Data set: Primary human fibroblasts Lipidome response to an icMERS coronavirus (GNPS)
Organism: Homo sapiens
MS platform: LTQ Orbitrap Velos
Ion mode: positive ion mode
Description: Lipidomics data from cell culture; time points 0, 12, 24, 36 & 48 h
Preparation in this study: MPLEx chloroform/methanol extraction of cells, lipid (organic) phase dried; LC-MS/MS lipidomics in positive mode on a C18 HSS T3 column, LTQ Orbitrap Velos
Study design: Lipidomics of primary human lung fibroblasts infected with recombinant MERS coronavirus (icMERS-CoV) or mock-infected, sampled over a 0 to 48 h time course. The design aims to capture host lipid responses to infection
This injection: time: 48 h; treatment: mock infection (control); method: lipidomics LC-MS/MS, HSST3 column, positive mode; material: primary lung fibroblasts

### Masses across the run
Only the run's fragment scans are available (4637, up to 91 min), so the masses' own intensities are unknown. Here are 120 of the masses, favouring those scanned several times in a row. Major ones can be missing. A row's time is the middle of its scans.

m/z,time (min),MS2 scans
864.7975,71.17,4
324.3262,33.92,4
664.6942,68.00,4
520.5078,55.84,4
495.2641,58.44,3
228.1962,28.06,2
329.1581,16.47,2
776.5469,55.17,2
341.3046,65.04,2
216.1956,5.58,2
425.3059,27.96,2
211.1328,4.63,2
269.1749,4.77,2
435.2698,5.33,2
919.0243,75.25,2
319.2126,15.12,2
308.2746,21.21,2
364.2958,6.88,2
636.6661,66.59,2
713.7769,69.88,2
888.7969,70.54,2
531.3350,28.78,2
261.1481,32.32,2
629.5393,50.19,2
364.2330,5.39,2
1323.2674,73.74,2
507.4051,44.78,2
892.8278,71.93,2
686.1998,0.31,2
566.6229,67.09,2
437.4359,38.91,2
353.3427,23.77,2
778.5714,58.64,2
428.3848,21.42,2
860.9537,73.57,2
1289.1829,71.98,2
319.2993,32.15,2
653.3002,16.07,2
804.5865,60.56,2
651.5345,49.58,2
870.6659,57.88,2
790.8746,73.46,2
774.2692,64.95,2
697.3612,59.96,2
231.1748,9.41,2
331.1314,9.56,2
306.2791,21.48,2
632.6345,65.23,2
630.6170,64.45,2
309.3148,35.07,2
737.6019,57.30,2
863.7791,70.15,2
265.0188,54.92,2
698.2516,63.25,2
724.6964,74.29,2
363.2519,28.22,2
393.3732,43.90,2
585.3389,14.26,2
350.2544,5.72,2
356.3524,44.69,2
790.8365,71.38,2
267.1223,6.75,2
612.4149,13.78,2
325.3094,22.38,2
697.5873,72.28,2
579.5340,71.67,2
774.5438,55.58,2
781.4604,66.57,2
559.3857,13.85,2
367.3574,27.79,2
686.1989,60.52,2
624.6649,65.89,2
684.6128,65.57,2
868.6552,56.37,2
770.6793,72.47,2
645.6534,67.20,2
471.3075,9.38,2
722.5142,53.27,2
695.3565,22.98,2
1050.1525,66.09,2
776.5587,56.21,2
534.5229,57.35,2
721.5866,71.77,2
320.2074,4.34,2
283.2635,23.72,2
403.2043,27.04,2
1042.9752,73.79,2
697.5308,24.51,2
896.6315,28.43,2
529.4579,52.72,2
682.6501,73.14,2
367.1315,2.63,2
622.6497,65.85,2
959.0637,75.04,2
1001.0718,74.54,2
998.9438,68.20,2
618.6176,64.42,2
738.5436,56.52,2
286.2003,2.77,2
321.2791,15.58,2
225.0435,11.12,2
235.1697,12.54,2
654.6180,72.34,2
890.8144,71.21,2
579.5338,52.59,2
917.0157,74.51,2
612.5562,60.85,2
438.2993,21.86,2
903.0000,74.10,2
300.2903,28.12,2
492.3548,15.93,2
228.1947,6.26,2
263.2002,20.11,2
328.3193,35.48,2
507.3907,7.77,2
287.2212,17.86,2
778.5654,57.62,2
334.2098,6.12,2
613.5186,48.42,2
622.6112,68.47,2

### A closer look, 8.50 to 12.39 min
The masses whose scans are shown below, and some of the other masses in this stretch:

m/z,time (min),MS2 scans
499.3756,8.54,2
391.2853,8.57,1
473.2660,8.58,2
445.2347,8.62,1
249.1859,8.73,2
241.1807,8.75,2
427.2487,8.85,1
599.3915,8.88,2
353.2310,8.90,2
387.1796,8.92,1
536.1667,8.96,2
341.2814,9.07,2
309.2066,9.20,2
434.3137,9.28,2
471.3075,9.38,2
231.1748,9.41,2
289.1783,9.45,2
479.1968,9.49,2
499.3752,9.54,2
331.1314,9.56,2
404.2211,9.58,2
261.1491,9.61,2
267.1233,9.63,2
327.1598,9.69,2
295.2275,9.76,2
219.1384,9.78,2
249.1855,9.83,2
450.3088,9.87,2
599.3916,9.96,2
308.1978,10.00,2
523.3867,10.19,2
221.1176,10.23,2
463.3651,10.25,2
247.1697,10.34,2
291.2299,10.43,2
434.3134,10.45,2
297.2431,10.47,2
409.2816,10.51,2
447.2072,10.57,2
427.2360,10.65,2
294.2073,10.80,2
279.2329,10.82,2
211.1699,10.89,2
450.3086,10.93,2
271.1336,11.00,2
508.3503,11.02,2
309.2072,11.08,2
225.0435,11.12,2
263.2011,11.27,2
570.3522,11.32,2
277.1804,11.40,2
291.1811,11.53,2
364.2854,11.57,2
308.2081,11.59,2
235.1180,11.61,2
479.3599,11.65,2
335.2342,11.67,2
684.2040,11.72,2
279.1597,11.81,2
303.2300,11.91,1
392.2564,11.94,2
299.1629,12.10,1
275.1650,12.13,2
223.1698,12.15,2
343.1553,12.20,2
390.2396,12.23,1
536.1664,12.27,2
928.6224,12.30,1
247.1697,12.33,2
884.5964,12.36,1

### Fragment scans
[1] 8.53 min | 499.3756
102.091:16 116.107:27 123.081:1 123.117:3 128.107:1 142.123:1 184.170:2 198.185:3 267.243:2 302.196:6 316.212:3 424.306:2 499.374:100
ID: Likely formula C27H50N2O6 ([M+H]+, ion C27H51N2O6+).
Peak assignments:
- m/z 102.091 C5H12NO+
- m/z 116.107 C6H14NO+
- m/z 123.117 C9H15+
- m/z 142.123 C8H16NO+
- m/z 184.170 C11H22NO+
- m/z 198.185 C12H24NO+
- m/z 267.243 C16H31N2O+
- m/z 302.196 C15H28NO5+
- m/z 316.212 C16H30NO5+
- m/z 424.306 C24H42NO5+
- m/z 499.374 C27H51N2O6+ (precursor)

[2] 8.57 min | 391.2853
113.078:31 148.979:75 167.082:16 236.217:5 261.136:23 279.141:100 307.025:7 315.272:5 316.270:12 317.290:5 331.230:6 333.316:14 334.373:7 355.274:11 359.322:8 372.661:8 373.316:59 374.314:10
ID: Best ion formula, uncertain: C24H39O4+. This scan alone may not settle the call.

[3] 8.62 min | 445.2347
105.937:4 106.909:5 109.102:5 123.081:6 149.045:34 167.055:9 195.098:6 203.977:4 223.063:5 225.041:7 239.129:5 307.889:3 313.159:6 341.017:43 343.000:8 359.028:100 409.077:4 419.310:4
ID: Likely siloxane background ion.

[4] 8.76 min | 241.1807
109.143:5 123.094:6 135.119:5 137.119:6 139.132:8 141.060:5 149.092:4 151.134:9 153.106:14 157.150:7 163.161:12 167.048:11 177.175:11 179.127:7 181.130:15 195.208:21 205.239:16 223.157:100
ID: The ion is C14H25O3+. This scan alone may not settle the call. Much of the strong signal is not assigned to this ion.

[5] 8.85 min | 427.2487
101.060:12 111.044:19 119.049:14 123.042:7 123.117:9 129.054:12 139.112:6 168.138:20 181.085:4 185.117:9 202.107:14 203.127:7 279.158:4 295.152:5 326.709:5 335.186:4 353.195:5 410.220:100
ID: Precursor loses NH3 to 410.220. By mass alone: 123.117 C9H15+.

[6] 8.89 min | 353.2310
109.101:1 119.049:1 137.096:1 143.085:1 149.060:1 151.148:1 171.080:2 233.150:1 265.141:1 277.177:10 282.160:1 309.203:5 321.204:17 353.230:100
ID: Ranked ion formulas (unconfirmed): C20H33O5+ 0.72. Under C20H33O5+: assigned product ions: 321.204 C19H29O4+, 309.203 C18H29O4+, 277.177 C17H25O3+, 171.080 C12H11O+, 151.148 C11H19+, 143.085 C11H11+. Precursor loses CH4O to 321.204.

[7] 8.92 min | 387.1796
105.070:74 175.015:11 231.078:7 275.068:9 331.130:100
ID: Likely formula C22H26O6 ([M+H]+, ion C22H27O6+).

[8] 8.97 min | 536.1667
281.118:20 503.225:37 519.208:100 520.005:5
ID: Likely siloxane background ion. This scan alone may not settle the call.

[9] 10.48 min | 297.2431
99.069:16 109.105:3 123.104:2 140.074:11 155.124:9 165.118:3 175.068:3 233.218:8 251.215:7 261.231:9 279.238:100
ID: Best ion formula, uncertain: C18H33O3+. This scan alone may not settle the call. Much of the strong signal is not assigned to this ion.

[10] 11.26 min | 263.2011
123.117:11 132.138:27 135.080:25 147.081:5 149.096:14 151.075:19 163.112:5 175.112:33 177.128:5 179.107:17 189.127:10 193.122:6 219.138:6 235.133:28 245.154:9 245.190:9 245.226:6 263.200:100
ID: Best ion formula, uncertain: C17H27O2+.
Peak assignments:
- m/z 123.117 C9H15+
- m/z 135.080 C9H11O+
- m/z 147.081 C10H11O+
- m/z 149.096 C10H13O+
- m/z 151.075 C9H11O2+
- m/z 163.112 C11H15O+
- m/z 175.112 C12H15O+
- m/z 177.128 C12H17O+
- m/z 179.107 C11H15O2+
- m/z 189.127 C13H17O+
- m/z 193.122 C12H17O2+
- m/z 219.138 C14H19O2+
- m/z 245.190 C17H25O+
- m/z 263.200 C17H27O2+ (precursor)

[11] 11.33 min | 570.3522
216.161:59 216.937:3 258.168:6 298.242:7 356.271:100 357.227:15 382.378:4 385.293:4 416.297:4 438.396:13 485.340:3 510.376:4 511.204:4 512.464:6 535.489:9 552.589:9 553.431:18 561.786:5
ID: Ranked ion formulas (unconfirmed): C28H54NNaO7P+ 0.20; C30H53NO7P+ 0.09.

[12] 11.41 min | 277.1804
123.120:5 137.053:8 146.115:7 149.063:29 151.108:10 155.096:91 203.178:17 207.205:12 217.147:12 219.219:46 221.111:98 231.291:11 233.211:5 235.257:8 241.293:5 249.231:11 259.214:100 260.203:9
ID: Best ion formula, uncertain: C17H25O3+. This scan alone may not settle the call. Much of the strong signal is not assigned to this ion.

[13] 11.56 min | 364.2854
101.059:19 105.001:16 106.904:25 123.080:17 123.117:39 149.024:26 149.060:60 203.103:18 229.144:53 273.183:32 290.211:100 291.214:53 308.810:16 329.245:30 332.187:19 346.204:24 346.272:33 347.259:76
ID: The ion is C22H38NO3+. This scan alone may not settle the call.
Peak assignments:
- m/z 101.059 C5H9O2+
- m/z 123.080 C8H11O+
- m/z 123.117 C9H15+
- m/z 149.024 C8H5O3+
- m/z 149.060 C9H9O2+
- m/z 290.211 C18H28NO2+
- m/z 329.245 C22H33O2+
- m/z 346.272 C22H36NO2+
- m/z 347.259 C22H35O3+

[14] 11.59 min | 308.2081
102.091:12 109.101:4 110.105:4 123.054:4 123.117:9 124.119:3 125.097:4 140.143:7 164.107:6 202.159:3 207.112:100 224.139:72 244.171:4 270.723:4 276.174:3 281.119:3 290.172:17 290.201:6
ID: Ranked ion formulas (unconfirmed): C14H30NO6+ 0.58. If right, neutral C14H29NO6, [M+H]+. Under C14H30NO6+: assigned product ions: 164.107 C10H14NO+, 140.143 C9H18N+, 123.117 C9H15+, 109.101 C8H13+, 102.091 C5H12NO+.

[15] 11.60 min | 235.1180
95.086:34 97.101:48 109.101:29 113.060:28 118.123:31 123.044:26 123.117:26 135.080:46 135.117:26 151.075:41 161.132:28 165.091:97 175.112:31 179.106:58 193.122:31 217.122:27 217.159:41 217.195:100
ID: By mass alone: 118.123 C6H16NO+, 97.101 C7H13+.

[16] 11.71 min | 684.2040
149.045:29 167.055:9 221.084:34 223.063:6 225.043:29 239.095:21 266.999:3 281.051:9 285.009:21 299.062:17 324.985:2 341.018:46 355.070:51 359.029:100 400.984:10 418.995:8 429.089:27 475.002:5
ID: Likely siloxane background ion.

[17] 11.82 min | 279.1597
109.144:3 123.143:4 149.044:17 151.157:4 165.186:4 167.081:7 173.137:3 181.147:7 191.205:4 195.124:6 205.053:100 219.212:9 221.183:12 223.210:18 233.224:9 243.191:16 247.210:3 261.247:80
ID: The ion is C16H23O4+. This scan alone may not settle the call. Much of the strong signal is not assigned to this ion.

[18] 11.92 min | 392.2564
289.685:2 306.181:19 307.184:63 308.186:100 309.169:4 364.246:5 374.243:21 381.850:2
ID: Best ion formula, uncertain: C21H34N3O4+. This scan alone may not settle the call.
Peak assignments:
- m/z 306.181 C16H24N3O3+
- m/z 308.186 C17H26NO4+
- m/z 374.243 C21H32N3O3+

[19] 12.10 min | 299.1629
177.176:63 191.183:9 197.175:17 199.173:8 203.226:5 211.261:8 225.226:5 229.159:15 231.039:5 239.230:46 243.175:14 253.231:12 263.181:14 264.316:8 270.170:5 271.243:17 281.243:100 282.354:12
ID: The ion is C17H24NaO3+. This ion alone may not settle the call. Much of the strong signal is not assigned to this ion.

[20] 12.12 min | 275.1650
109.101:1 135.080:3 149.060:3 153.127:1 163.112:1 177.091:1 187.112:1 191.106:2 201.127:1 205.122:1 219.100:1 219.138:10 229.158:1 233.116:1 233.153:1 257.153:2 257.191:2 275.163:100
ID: The ion is C17H23O3+.
Peak assignments:
- m/z 109.101 C8H13+
- m/z 135.080 C9H11O+
- m/z 149.060 C9H9O2+
- m/z 153.127 C10H17O+
- m/z 163.112 C11H15O+
- m/z 177.091 C11H13O2+
- m/z 187.112 C13H15O+
- m/z 191.106 C12H15O2+
- m/z 201.127 C14H17O+
- m/z 205.122 C13H17O2+
- m/z 219.100 C13H15O3+
- m/z 219.138 C14H19O2+
- m/z 229.158 C16H21O+
- m/z 233.116 C14H17O3+
- m/z 233.153 C15H21O2+
- m/z 257.153 C17H21O2+
- m/z 275.163 C17H23O3+ (precursor)

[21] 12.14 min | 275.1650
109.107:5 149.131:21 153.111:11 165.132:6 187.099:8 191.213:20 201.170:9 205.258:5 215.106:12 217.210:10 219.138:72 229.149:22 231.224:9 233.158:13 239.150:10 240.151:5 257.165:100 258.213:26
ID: The ion is C17H23O3+. This scan alone may not settle the call. Much of the strong signal is not assigned to this ion.

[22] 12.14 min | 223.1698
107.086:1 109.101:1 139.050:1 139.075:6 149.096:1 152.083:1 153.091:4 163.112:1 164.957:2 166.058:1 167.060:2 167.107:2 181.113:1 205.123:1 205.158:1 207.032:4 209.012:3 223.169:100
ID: Likely siloxane background ion.

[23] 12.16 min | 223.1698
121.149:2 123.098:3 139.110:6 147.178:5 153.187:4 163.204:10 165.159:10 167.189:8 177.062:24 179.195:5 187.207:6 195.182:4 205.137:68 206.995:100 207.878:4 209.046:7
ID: Likely siloxane background ion. This scan alone may not settle the call.

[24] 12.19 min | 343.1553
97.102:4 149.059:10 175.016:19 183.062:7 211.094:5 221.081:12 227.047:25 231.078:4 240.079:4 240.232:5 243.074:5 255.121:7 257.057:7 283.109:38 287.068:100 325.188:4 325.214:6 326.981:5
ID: Reads as calcium adduct ion (CaC14H27N2O5+).

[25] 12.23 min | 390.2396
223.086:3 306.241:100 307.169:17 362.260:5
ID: Best ion formula, uncertain: C21H32N3O4+. This scan alone may not settle the call.
Peak assignments:
- m/z 306.241 C19H32NO2+

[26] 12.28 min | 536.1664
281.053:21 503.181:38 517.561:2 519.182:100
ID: Likely siloxane background ion. This scan alone may not settle the call.

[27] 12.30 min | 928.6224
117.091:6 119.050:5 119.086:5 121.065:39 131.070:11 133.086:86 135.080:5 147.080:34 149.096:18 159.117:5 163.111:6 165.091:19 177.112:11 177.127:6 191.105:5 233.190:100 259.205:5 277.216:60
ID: Likely formula C46H86O17 ([M+NH4]+, ion C46H90NO17+).
Peak assignments:
- m/z 117.091 C6H13O2+
- m/z 119.050 C8H7O+
- m/z 119.086 C9H11+
- m/z 121.065 C8H9O+
- m/z 131.070 C6H11O3+
- m/z 133.086 C6H13O3+
- m/z 135.080 C9H11O+
- m/z 147.080 C10H11O+
- m/z 149.096 C10H13O+
- m/z 159.117 C12H15+
- m/z 163.111 C11H15O+
- m/z 165.091 C10H13O2+
- m/z 177.112 C8H17O4+
- m/z 177.127 C12H17O+
- m/z 191.105 C12H15O2+
- m/z 233.190 C16H25O+
- m/z 259.205 C18H27O+
- m/z 277.216 C18H29O2+
Structure candidates for C46H86O17 [M+NH4]+, most likely first:
- CC(C)(C)CC(C)(C)c1ccc(OCCOCCOCCOCCOCCOCCOCCOCCOCCOCCOCCOCCOCCOCCOCCOCCO)cc1: 27%
- CCCCCCCCc1ccc(OCCOCCOCCOCCOCCOCCOCCOCCOCCOCCOCCOCCOCCOCCOCCOCCO)cc1: 13%
- not listed: 60%

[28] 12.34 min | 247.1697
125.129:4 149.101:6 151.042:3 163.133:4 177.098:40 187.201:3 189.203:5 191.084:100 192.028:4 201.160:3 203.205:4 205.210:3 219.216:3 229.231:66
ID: The ion is C16H23O2+. This scan alone may not settle the call. Much of the strong signal is not assigned to this ion.

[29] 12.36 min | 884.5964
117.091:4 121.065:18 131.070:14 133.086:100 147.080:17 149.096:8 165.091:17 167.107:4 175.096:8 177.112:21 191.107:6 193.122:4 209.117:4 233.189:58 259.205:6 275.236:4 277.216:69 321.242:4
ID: Likely formula C44H82O16 ([M+NH4]+, ion C44H86NO16+).
Peak assignments:
- m/z 117.091 C6H13O2+
- m/z 121.065 C8H9O+
- m/z 131.070 C6H11O3+
- m/z 133.086 C6H13O3+
- m/z 147.080 C10H11O+
- m/z 149.096 C10H13O+
- m/z 165.091 C10H13O2+
- m/z 175.096 C8H15O4+
- m/z 177.112 C8H17O4+
- m/z 191.107 C12H15O2+
- m/z 193.122 C12H17O2+
- m/z 209.117 C12H17O3+
- m/z 233.189 C16H25O+
- m/z 259.205 C18H27O+
- m/z 275.236 C19H31O+
- m/z 277.216 C18H29O2+
Structure candidates for C44H82O16 [M+NH4]+, most likely first:
- CC(C)(C)CC(C)(C)c1ccc(OCCOCCOCCOCCOCCOCCOCCOCCOCCOCCOCCOCCOCCOCCOCCO)cc1: 31%
- CCCCCCCCc1ccc(OCCOCCOCCOCCOCCOCCOCCOCCOCCOCCOCCOCCOCCOCCOCCO)cc1: 12%
- not listed: 57%

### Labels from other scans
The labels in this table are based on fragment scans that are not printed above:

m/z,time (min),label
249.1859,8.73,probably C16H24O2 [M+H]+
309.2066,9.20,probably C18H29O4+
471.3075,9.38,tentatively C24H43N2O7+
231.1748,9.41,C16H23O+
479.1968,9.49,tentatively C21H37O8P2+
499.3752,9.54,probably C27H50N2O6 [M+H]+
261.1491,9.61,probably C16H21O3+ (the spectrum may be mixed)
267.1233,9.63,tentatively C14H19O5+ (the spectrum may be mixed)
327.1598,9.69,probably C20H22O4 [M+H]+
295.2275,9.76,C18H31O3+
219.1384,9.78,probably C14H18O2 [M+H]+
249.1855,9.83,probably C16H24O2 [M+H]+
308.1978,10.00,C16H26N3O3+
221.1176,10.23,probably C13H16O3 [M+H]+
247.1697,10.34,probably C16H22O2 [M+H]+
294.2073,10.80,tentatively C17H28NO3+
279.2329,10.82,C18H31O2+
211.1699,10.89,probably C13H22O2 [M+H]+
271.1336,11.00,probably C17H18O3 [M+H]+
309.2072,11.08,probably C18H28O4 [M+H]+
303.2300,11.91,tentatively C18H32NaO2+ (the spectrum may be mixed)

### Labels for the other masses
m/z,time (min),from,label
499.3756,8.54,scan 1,probably C27H50N2O6 [M+H]+
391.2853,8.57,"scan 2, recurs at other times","tentatively C24H39O4+ (perhaps background, or a peak's tail)"
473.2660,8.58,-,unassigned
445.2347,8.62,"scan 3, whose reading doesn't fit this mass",unassigned
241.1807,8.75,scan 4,probably C14H25O3+ (the spectrum may be mixed)
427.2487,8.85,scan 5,unassigned
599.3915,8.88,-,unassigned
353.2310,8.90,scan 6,unassigned
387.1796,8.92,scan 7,probably C22H26O6 [M+H]+
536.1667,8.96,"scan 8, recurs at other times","probably a siloxane background ion (perhaps background, or a peak's tail)"
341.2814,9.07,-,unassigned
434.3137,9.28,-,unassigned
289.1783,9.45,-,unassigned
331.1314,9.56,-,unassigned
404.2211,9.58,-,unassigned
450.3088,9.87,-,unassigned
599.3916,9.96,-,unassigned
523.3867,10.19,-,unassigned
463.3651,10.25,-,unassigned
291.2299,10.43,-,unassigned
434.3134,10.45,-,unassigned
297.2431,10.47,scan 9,tentatively C18H33O3+ (the spectrum may be mixed)
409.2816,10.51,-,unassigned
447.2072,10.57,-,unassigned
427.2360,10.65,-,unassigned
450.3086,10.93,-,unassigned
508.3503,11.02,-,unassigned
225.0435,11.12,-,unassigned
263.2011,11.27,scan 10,tentatively C17H27O2+
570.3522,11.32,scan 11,unassigned
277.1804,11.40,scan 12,tentatively C17H25O3+ (the spectrum may be mixed)
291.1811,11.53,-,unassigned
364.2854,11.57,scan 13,probably C22H38NO3+
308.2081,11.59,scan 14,unassigned
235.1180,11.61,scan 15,unassigned
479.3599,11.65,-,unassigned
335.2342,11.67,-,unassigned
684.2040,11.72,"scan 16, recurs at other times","probably a siloxane background ion (perhaps background, or a peak's tail)"
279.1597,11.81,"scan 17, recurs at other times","probably C16H23O4+ (the spectrum may be mixed) (perhaps background, or a peak's tail)"
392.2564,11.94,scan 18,tentatively C21H34N3O4+
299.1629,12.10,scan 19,probably C17H24NaO3+ (the spectrum may be mixed)
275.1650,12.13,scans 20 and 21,C17H23O3+
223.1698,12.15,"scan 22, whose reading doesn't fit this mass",unassigned
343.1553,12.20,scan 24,probably a calcium adduct ion
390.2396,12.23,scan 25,tentatively C21H32N3O4+
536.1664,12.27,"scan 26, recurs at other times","probably a siloxane background ion (perhaps background, or a peak's tail)"
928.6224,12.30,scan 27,probably C46H86O17 [M+NH4]+
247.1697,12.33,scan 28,probably C16H23O2+ (the spectrum may be mixed)
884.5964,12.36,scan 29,probably C44H82O16 [M+NH4]+